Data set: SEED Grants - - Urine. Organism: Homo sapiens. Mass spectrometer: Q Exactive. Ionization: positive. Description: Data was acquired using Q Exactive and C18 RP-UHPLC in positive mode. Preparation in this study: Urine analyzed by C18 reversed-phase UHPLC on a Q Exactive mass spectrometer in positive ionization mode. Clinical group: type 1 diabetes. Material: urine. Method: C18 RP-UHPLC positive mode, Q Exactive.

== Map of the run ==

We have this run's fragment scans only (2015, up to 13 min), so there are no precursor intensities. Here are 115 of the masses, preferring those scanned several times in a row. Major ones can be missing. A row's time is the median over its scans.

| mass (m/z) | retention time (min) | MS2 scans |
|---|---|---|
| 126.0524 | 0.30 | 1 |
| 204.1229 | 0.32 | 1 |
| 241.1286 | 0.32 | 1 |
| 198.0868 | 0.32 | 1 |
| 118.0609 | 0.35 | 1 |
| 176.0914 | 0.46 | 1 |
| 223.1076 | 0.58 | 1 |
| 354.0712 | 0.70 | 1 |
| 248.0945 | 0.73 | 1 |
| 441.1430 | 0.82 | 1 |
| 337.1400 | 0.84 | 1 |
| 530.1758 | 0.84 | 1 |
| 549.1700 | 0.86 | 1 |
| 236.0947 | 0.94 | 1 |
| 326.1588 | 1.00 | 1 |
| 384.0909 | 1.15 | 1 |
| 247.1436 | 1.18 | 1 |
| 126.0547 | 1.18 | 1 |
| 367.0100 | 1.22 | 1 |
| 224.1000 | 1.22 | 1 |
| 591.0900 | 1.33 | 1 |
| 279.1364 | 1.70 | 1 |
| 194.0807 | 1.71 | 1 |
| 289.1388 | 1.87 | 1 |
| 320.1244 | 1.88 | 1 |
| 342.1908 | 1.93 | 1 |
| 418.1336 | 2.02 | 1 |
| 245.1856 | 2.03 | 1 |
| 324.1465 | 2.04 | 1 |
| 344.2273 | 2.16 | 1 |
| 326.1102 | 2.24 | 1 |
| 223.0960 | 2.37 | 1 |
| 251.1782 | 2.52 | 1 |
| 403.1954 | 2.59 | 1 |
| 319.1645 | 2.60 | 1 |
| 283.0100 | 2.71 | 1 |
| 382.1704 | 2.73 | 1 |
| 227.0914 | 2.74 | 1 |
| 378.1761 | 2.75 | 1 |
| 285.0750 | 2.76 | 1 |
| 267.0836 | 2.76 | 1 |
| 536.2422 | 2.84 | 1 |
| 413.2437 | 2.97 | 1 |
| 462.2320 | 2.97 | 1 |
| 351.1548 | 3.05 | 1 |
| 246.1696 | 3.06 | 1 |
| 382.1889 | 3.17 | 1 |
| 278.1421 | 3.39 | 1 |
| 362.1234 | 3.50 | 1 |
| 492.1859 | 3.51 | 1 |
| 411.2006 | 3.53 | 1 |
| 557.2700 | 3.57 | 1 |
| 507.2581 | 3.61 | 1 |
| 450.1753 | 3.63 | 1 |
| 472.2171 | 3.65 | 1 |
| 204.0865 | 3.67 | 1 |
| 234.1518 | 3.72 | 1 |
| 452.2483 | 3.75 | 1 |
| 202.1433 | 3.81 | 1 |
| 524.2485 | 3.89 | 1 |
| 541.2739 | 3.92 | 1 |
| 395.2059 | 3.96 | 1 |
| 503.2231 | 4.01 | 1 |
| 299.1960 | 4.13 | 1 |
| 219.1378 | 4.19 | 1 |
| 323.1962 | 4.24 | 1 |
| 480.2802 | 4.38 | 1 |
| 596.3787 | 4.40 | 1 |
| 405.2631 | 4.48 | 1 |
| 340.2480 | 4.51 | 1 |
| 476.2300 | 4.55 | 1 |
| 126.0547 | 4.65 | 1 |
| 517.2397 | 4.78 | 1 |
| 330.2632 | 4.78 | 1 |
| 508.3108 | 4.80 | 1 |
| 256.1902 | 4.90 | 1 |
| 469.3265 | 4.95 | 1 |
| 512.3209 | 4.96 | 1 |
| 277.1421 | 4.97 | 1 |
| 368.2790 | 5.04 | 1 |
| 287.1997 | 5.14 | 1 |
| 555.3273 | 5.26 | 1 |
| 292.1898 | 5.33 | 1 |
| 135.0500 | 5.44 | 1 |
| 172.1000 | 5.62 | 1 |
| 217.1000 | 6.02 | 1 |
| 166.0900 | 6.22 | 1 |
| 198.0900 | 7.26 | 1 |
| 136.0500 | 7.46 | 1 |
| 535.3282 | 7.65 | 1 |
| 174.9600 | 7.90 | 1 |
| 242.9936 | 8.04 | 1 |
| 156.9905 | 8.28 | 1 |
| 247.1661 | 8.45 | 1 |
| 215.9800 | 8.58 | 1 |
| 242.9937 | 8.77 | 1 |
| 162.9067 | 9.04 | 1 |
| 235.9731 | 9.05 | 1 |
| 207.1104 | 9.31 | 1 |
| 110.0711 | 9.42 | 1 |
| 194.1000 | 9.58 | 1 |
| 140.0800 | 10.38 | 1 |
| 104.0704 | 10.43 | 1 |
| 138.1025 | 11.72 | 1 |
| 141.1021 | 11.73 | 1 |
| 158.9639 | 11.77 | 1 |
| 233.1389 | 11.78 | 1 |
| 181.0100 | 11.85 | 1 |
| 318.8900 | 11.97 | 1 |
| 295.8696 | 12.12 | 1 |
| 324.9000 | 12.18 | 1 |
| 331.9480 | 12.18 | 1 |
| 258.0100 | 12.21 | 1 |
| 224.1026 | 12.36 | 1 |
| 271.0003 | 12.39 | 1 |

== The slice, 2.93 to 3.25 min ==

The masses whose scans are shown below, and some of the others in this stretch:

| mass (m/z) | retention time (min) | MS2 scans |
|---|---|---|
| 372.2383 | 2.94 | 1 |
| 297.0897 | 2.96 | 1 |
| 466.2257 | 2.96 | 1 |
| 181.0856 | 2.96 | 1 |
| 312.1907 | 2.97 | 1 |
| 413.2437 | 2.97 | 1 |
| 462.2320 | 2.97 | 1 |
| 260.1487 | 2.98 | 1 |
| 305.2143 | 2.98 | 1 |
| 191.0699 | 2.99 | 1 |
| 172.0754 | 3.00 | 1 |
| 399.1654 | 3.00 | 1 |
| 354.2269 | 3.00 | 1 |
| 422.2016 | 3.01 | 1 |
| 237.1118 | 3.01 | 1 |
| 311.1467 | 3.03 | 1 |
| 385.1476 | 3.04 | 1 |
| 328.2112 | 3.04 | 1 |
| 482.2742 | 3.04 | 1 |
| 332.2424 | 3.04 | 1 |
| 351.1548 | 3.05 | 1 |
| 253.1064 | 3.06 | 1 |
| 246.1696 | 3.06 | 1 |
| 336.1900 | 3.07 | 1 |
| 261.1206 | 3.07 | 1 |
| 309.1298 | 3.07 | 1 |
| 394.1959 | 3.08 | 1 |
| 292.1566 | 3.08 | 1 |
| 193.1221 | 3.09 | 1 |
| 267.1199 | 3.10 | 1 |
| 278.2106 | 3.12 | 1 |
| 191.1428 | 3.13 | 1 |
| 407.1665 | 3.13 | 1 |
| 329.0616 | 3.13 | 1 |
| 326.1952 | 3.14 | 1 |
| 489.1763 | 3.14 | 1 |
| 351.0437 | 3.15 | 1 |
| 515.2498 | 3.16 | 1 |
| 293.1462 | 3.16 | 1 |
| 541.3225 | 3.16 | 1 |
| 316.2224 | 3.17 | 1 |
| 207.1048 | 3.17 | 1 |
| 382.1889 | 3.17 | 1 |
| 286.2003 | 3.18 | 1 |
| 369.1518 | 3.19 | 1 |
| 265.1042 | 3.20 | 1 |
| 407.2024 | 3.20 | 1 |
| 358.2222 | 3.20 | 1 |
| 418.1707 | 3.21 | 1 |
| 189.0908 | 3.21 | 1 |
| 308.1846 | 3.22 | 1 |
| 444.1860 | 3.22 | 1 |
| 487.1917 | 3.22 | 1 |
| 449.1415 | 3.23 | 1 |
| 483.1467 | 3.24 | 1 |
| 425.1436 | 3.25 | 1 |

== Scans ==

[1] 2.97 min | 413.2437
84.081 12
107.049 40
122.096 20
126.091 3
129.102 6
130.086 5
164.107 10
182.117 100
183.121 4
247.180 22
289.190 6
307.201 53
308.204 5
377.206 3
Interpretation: Tentative composition C24H33N2O4+.
Annotated peaks: 307.201: C17H27N2O3+; 289.190: C17H25N2O2+; 247.180: C15H23N2O+; 182.117: C10H16NO2+; 164.107: C10H14NO+; 130.086: C6H12NO2+; 129.102: C6H13N2O+; 122.096: C8H12N+; 107.049: C7H7O+; 84.081: C5H10N+

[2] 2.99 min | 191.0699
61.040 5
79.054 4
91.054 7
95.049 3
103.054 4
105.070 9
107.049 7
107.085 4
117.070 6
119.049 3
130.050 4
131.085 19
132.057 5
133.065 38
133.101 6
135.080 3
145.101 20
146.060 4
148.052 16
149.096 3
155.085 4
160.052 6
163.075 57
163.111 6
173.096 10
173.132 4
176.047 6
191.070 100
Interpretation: Tentatively 3,4-Dimethoxycinnamic acid, COc1ccc(C=CC(=O)O)cc1OC or a related isomer (C11H12O4, [M+H-H2O]+).
Annotated peaks: 191.070: C11H11O3+ precursor; 176.047: C10H8O3+•; 163.075: C10H11O2+ (loss of CO); 160.052: C10H8O2+•; 148.052: C9H8O2+•; 135.080: C9H11O+ (loss of C2O2); 133.065: C9H9O+ (loss of C2H2O2); 119.049: C8H7O+ (loss of C3H4O2); 117.070: C9H9+ (loss of C2H2O3); 107.085: C8H11+ (loss of C3O3); 107.049: C7H7O+ (loss of C4H4O2); 105.070: C8H9+ (loss of C3H2O3); 103.054: C8H7+ (loss of C3H4O3); 95.049: C6H7O+ (loss of C5H4O2); 91.054: C7H7+; 79.054: C6H7+
Chance of each structure for C11H12O4 [M+H-H2O]+: 3,4-Dimethoxycinnamic acid, COc1ccc(C=CC(=O)O)cc1OC (44%); 3,5-Dimethoxycinnamic acid, COc1cc(C=CC(=O)O)cc(OC)c1 (3%); not listed (53%)

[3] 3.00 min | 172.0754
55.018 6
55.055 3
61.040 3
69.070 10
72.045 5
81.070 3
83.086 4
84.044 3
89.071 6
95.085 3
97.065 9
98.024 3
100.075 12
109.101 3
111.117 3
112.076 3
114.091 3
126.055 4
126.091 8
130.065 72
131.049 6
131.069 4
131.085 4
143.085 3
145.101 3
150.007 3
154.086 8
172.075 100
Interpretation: The ion is C11H10NO+.
Annotated peaks: 172.075: C11H10NO+ precursor; 131.049: C9H7O+ (loss of C2H3N); 130.065: C9H8N+ (loss of C2H2O); 84.044: C4H6NO+ (loss of C7H4); 72.045: C3H6NO+; 55.018: C3H3O+

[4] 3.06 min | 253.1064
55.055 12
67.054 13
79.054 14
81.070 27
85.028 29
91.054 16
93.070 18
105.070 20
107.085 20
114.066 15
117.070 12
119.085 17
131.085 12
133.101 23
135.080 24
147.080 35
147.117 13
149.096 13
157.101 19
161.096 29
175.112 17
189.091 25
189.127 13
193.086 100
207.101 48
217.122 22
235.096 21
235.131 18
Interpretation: Likely formula C13H16O5 ([M+H]+, ion C13H17O5+).
Annotated peaks: 235.096: C13H15O4+ (loss of H2O); 207.101: C12H15O3+ (loss of CH2O2); 193.086: C11H13O3+ (loss of C2H4O2); 189.091: C12H13O2+ (loss of CH2O2 + H2O); 175.112: C12H15O+ (loss of CH2O4); 161.096: C11H13O+ (loss of C2H4O4); 157.101: C12H13+ (loss of CH4O5); 149.096: C10H13O+; 147.117: C11H15+; 147.080: C10H11O+; 135.080: C9H11O+; 133.101: C10H13+; 131.085: C10H11+; 119.085: C9H11+; 117.070: C9H9+; 107.085: C8H11+; 105.070: C8H9+; 93.070: C7H9+; 91.054: C7H7+; 85.028: C4H5O2+; 81.070: C6H9+; 79.054: C6H7+; 67.054: C5H7+; 55.055: C4H7+

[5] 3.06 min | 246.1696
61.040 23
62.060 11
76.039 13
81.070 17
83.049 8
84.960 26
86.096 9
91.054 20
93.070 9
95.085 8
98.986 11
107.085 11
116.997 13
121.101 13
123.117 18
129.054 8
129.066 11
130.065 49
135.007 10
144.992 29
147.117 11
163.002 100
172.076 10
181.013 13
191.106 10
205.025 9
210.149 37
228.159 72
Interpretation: Tentative composition C12H24NO4+.
Annotated peaks: 228.159: C12H22NO3+ (loss of H2O); 210.149: C12H20NO2+ (loss of 2 H2O); 147.117: C11H15+; 130.065: C9H8N+; 129.054: C6H9O3+; 123.117: C9H15+; 121.101: C9H13+; 107.085: C8H11+; 95.085: C7H11+; 93.070: C7H9+; 91.054: C7H7+; 86.096: C5H12N+; 83.049: C5H7O+; 81.070: C6H9+; 76.039: C2H6NO2+; 62.060: C2H8NO+

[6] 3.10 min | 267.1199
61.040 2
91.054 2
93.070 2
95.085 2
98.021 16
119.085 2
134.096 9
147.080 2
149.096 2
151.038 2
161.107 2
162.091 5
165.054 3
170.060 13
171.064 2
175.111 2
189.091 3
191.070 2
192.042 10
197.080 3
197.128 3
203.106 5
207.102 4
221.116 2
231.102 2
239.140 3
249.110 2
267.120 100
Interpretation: Tentative composition C12H20NaO5+. This ion alone may not settle the call.

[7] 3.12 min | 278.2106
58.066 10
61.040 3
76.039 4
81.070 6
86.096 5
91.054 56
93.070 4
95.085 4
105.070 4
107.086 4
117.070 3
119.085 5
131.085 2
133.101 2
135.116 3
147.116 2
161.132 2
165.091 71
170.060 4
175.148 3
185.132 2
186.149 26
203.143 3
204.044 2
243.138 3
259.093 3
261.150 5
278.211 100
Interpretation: Likely formula C17H28NO2 ([M]+, ion C17H28NO2+).
Annotated peaks: 278.211: C17H28NO2+ precursor; 203.143: C14H19O+ (loss of C3H9NO); 186.149: C10H20NO2+ (loss of C7H8); 175.148: C13H19+; 165.091: C10H13O2+; 135.116: C10H15+; 119.085: C9H11+; 117.070: C9H9+; 107.086: C8H11+; 105.070: C8H9+; 95.085: C7H11+; 93.070: C7H9+; 91.054: C7H7+; 86.096: C5H12N+; 81.070: C6H9+; 76.039: C2H6NO2+; 58.066: C3H8N+
Chance of each structure for C17H28NO2 [M]+: C[N+](C)(CCCCCCCC(=O)O)Cc1ccccc1 (in silico) (20%); not listed (80%)

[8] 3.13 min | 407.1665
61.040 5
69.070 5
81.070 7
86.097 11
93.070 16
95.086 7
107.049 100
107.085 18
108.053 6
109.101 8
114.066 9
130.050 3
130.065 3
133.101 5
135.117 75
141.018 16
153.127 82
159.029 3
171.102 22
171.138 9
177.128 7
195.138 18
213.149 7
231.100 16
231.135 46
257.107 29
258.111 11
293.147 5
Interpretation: Mass differences fit C6H8O6 to 231.135. Low-mass fragments fit 171.138 C10H19O2+, 171.102 C9H15O3+, 153.127 C10H17O+, 141.018 C6H5O4+, 135.117 C10H15+, 133.101 C10H13+, 109.101 C8H13+, 107.085 C8H11+, 107.049 C7H7O+, 95.086 C7H11+, 93.070 C7H9+, 86.097 C5H12N+, 81.070 C6H9+, 69.070 C5H9+.

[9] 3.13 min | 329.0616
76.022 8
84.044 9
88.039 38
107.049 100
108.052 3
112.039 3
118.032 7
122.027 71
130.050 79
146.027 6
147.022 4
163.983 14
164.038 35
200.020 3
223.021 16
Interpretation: Likely formula C13H16N2O4S2 ([M+H]+, ion C13H17N2O4S2+). Class: Carboxylic acids and derivatives.
Annotated peaks: 223.021: C6H11N2O3S2+; 164.038: C5H10NO3S+; 163.983: C4H6NO2S2+; 146.027: C5H8NO2S+; 130.050: C5H8NO3+; 122.027: C3H8NO2S+; 118.032: C4H8NOS+; 107.049: C7H7O+; 88.039: C3H6NO2+; 84.044: C4H6NO+; 76.022: C2H6NS+

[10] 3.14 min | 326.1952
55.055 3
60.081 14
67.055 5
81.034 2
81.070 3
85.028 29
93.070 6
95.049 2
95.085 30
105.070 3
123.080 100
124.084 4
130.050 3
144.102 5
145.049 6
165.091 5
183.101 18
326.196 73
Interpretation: A weak lead: CAR 10:3;O, C17H27NO5, [M+H]+.
Annotated peaks: 326.196: C17H28NO5+ precursor; 183.101: C10H15O3+; 165.091: C10H13O2+; 145.049: C6H9O4+; 144.102: C7H14NO2+; 123.080: C8H11O+; 95.085: C7H11+; 93.070: C7H9+; 85.028: C4H5O2+; 67.055: C5H7+; 60.081: C3H10N+

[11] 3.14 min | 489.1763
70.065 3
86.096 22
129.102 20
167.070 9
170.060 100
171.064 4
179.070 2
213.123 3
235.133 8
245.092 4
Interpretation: Tentative composition C26H25N4O6+. This scan alone may not settle the call.
Annotated peaks: 235.133: C14H19O3+; 170.060: C11H8NO+; 167.070: C9H11O3+; 129.102: C6H13N2O+; 86.096: C5H12N+

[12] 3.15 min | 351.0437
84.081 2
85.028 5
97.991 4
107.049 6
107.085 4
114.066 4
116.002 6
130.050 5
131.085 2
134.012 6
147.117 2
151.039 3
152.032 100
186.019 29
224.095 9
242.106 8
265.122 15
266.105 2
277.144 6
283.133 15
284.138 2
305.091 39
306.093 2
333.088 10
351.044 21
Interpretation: Elutes with scan 9, and the two masses fit one molecule, C13H16N2O4S2, as [M+H]+ there and [M+Na]+ here. So this ion is probably C13H16N2NaO4S2+.
Annotated peaks: 351.044: C13H16N2NaO4S2+ precursor; 152.032: C5H7NNaO3+; 130.050: C5H8NO3+; 107.049: C7H7O+; 85.028: C4H5O2+

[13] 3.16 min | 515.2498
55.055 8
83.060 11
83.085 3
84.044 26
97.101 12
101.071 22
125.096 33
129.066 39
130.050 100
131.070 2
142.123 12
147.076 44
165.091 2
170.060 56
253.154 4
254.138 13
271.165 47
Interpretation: Tentative composition C26H35N4O7+. Class: Carboxylic acids and derivatives.
Annotated peaks: 271.165: C13H23N2O4+; 254.138: C13H20NO4+; 253.154: C13H21N2O3+; 170.060: C11H8NO+; 147.076: C5H11N2O3+; 142.123: C8H16NO+; 130.050: C5H8NO3+; 129.066: C5H9N2O2+; 125.096: C8H13O+; 101.071: C4H9N2O+; 97.101: C7H13+; 84.044: C4H6NO+; 83.060: C4H7N2+; 55.055: C4H7+

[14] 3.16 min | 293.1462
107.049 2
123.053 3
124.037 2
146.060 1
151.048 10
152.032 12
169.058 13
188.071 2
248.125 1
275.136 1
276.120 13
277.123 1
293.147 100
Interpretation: A weak lead: FA 8:1 amide of glutamine, C13H22N2O4, [M+Na]+.
Annotated peaks: 293.147: C13H22N2NaO4+ precursor; 276.120: C13H19NNaO4+ (loss of NH3); 275.136: C13H20N2NaO3+ (loss of H2O); 248.125: C12H19NNaO3+ (loss of CH3NO); 188.071: C11H10NO2+; 169.058: C5H10N2NaO3+; 152.032: C5H7NNaO3+; 151.048: C5H8N2NaO2+; 146.060: C9H8NO+; 124.037: C4H7NNaO2+; 123.053: C4H8N2NaO+; 107.049: C7H7O+

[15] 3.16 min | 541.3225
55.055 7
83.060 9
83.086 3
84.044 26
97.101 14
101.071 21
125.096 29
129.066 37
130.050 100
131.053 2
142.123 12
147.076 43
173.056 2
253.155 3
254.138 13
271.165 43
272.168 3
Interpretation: Elutes with scan 14, and together they fit one molecule, C13H22N2O4, as [M+Na]+ there and [2M+H]+ here. The ion is then C26H45N4O8+.
Annotated peaks: 271.165: C13H23N2O4+; 254.138: C13H20NO4+; 147.076: C5H11N2O3+; 142.123: C8H16NO+; 130.050: C5H8NO3+; 129.066: C5H9N2O2+; 125.096: C8H13O+; 101.071: C4H9N2O+; 97.101: C7H13+; 84.044: C4H6NO+; 83.060: C4H7N2+; 55.055: C4H7+

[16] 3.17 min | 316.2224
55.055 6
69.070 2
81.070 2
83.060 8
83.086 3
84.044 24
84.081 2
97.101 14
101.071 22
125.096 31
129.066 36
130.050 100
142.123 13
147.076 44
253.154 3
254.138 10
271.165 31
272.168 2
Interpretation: Likely formula C15H26N2O4 ([M+NH4]+, ion C15H30N3O4+). Class: Carboxylic acids and derivatives.
Annotated peaks: 271.165: C13H23N2O4+ (loss of C2H7N); 147.076: C5H11N2O3+; 142.123: C8H16NO+; 130.050: C5H8NO3+; 129.066: C5H9N2O2+; 125.096: C8H13O+; 101.071: C4H9N2O+; 97.101: C7H13+; 84.044: C4H6NO+; 83.060: C4H7N2+; 55.055: C4H7+

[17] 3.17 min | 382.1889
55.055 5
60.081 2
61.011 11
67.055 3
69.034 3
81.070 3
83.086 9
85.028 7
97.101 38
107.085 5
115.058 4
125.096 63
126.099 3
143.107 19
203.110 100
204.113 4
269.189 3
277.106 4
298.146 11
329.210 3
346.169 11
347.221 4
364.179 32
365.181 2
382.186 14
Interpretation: Tentative composition C16H32NO7S+.
Annotated peaks: 382.186: C16H32NO7S+ precursor; 364.179: C16H30NO6S+ (loss of H2O); 346.169: C16H28NO5S+ (loss of 2 H2O); 298.146: C15H24NO3S+; 203.110: C10H19O2S+; 143.107: C8H15O2+; 125.096: C8H13O+; 115.058: C6H11S+; 107.085: C8H11+; 97.101: C7H13+; 85.028: C4H5O2+; 83.086: C6H11+; 61.011: C2H5S+; 55.055: C4H7+

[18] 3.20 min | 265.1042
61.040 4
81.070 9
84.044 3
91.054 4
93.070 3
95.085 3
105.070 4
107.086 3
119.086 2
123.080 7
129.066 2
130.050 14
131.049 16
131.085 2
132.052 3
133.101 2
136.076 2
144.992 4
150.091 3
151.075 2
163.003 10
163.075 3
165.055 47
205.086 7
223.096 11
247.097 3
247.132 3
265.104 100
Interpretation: Likely formula C12H18O5 ([M+Na]+, ion C12H18NaO5+).
Annotated peaks: 265.104: C12H18NaO5+ precursor; 223.096: C12H15O4+; 205.086: C12H13O3+; 165.055: C9H9O3+; 163.075: C10H11O2+; 151.075: C9H11O2+; 133.101: C10H13+; 131.085: C10H11+; 131.049: C9H7O+; 123.080: C8H11O+; 119.086: C9H11+; 107.086: C8H11+; 105.070: C8H9+; 95.085: C7H11+; 93.070: C7H9+; 91.054: C7H7+; 81.070: C6H9+

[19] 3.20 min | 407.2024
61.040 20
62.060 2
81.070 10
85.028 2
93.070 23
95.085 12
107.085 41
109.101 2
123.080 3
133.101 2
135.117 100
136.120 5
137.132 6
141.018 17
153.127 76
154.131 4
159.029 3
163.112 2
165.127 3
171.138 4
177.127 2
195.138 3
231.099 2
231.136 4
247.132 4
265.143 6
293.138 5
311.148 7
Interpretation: Low-mass fragments fit 153.127 C10H17O+, 141.018 C6H5O4+, 137.132 C10H17+, 135.117 C10H15+, 107.085 C8H11+, 95.085 C7H11+, 93.070 C7H9+, 81.070 C6H9+. Tentative formulas, best first: C17H31N2O9+ 0.26.

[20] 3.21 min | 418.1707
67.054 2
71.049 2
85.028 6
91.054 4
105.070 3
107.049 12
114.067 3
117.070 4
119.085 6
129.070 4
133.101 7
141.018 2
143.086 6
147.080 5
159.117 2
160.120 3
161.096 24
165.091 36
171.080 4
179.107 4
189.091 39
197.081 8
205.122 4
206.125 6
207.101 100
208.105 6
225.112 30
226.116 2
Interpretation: Likely formula C18H24O10 ([M+NH4]+, ion C18H28NO10+).
Annotated peaks: 225.112: C12H17O4+; 207.101: C12H15O3+; 197.081: C10H13O4+; 189.091: C12H13O2+; 179.107: C11H15O2+; 171.080: C12H11O+; 165.091: C10H13O2+; 161.096: C11H13O+; 147.080: C10H11O+; 143.086: C11H11+; 133.101: C10H13+; 129.070: C10H9+; 119.085: C9H11+; 107.049: C7H7O+; 85.028: C4H5O2+

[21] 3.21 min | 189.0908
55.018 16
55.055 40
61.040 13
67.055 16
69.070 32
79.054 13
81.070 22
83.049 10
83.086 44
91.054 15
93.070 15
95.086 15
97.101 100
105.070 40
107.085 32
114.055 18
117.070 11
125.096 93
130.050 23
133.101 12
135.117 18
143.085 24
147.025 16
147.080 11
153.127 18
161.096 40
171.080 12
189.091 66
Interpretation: The ion is C12H13O2+.
Annotated peaks: 189.091: C12H13O2+ precursor; 171.080: C12H11O+ (loss of H2O); 161.096: C11H13O+ (loss of CO); 147.080: C10H11O+ (loss of C2H2O); 143.085: C11H11+ (loss of CH2O2); 133.101: C10H13+ (loss of C2O2); 117.070: C9H9+ (loss of C3H4O2); 107.085: C8H11+ (loss of C4H2O2); 105.070: C8H9+ (loss of C4H4O2); 93.070: C7H9+ (loss of C5H4O2); 91.054: C7H7+ (loss of C5H6O2); 83.049: C5H7O+; 81.070: C6H9+; 79.054: C6H7+; 69.070: C5H9+; 67.055: C5H7+; 55.055: C4H7+; 55.018: C3H3O+

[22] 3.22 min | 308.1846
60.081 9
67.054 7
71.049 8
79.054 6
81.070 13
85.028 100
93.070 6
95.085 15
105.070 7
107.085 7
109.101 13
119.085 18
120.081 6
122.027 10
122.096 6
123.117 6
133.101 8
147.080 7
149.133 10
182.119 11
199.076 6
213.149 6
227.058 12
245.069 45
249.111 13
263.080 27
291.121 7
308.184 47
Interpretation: Tentative composition C17H26NO4+. This scan alone may not settle the call.
Annotated peaks: 308.184: C17H26NO4+ precursor; 249.111: C14H17O4+ (loss of C3H9N); 213.149: C12H21O3+ (loss of C5H5NO); 149.133: C11H17+; 147.080: C10H11O+; 133.101: C10H13+; 123.117: C9H15+; 122.096: C8H12N+; 120.081: C8H10N+; 119.085: C9H11+; 109.101: C8H13+; 107.085: C8H11+; 105.070: C8H9+; 95.085: C7H11+; 93.070: C7H9+; 85.028: C4H5O2+; 81.070: C6H9+; 79.054: C6H7+; 71.049: C4H7O+; 67.054: C5H7+; 60.081: C3H10N+

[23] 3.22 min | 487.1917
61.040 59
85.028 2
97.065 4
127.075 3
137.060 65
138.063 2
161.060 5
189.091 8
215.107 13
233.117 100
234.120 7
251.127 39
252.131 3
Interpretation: Tentative formulas, best first: C21H31N2O11+ 0.66. If C21H31N2O11+: assigned product ions: 251.127 C14H19O4+, 233.117 C14H17O3+, 215.107 C14H15O2+, 189.091 C12H13O2+, 161.060 C10H9O2+, 137.060 C8H9O2+, 97.065 C6H9O+.

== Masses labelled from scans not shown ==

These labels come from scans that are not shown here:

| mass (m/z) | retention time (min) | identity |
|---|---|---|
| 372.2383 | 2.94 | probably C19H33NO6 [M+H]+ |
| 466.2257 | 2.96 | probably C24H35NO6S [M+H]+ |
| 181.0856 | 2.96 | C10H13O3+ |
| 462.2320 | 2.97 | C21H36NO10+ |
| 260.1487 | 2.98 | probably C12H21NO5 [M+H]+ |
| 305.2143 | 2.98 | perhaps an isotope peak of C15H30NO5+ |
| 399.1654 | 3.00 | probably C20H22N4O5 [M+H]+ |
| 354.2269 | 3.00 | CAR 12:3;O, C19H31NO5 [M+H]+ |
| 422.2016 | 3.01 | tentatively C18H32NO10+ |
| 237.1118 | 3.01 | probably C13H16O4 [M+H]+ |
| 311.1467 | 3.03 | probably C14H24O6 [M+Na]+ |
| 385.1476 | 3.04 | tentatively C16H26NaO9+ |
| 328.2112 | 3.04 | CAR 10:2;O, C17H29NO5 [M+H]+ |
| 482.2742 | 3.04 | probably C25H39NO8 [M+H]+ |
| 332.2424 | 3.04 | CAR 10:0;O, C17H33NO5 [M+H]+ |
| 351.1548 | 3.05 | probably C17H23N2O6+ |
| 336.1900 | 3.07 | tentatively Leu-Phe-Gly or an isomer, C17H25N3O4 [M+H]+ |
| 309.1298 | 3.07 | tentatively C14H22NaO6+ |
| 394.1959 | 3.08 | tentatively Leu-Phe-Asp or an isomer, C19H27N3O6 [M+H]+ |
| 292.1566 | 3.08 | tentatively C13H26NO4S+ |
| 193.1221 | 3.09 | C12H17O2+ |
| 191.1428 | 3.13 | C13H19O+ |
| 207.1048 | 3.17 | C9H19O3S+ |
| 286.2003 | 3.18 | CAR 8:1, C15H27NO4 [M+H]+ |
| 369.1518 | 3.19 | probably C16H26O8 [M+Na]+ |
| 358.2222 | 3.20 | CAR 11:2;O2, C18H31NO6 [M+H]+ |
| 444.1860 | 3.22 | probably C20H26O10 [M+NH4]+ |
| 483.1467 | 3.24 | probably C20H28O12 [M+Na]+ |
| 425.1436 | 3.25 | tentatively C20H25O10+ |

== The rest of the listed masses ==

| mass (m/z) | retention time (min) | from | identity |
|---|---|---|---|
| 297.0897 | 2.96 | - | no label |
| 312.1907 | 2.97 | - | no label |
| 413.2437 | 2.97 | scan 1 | tentatively C24H33N2O4+ |
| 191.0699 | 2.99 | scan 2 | tentatively 3,4-Dimethoxycinnamic acid or an isomer, C11H12O4 [M+H-H2O]+ |
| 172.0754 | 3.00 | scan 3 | C11H10NO+ |
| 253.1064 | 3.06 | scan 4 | probably C13H16O5 [M+H]+ |
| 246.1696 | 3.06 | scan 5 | tentatively C12H24NO4+ |
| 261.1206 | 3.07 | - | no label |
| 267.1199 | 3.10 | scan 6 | tentatively C12H20NaO5+ |
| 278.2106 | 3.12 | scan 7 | probably C17H28NO2 [M]+ |
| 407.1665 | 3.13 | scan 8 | no label |
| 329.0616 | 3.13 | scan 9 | probably C13H16N2O4S2 [M+H]+ |
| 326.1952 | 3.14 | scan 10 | tentatively CAR 10:3;O, C17H27NO5 [M+H]+ |
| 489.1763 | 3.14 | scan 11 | tentatively C26H25N4O6+ |
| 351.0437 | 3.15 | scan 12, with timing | probably [M+Na]+ of the molecule that gives 329.0616 (C13H16N2O4S2) |
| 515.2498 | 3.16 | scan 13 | tentatively C26H35N4O7+ |
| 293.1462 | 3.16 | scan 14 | tentatively FA 8:1 amide of glutamine, C13H22N2O4 [M+Na]+ |
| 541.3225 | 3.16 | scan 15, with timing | probably [2M+H]+ of the molecule that gives 293.1462 (tentatively FA 8:1 amide of glutamine) |
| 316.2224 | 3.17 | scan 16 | probably C15H26N2O4 [M+NH4]+ |
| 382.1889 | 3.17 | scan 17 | tentatively C16H32NO7S+ |
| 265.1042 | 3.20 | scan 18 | probably C12H18O5 [M+Na]+ |
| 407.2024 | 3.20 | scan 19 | no label |
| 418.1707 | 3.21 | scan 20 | probably C18H24O10 [M+NH4]+ |
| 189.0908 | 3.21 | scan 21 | C12H13O2+ |
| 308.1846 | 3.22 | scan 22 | tentatively C17H26NO4+ |
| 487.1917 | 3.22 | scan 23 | no label |
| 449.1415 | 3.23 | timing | probably [M+Na]+ of the molecule that gives 444.1860 (C20H26O10) |

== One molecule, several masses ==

- At 3.13 min, 2 masses probably come from one molecule, C13H16N2O4S2: 329.0616 [M+H]+ and 351.0437 [M+Na]+.
- At 3.16 min, 2 masses probably come from one molecule, tentatively FA 8:1 amide of glutamine (C13H22N2O4): 293.1462 [M+Na]+ and 541.3225 [2M+H]+.
- At 3.22 min, 2 masses probably come from one molecule, C20H26O10: 444.1860 [M+NH4]+ and 449.1415 [M+Na]+.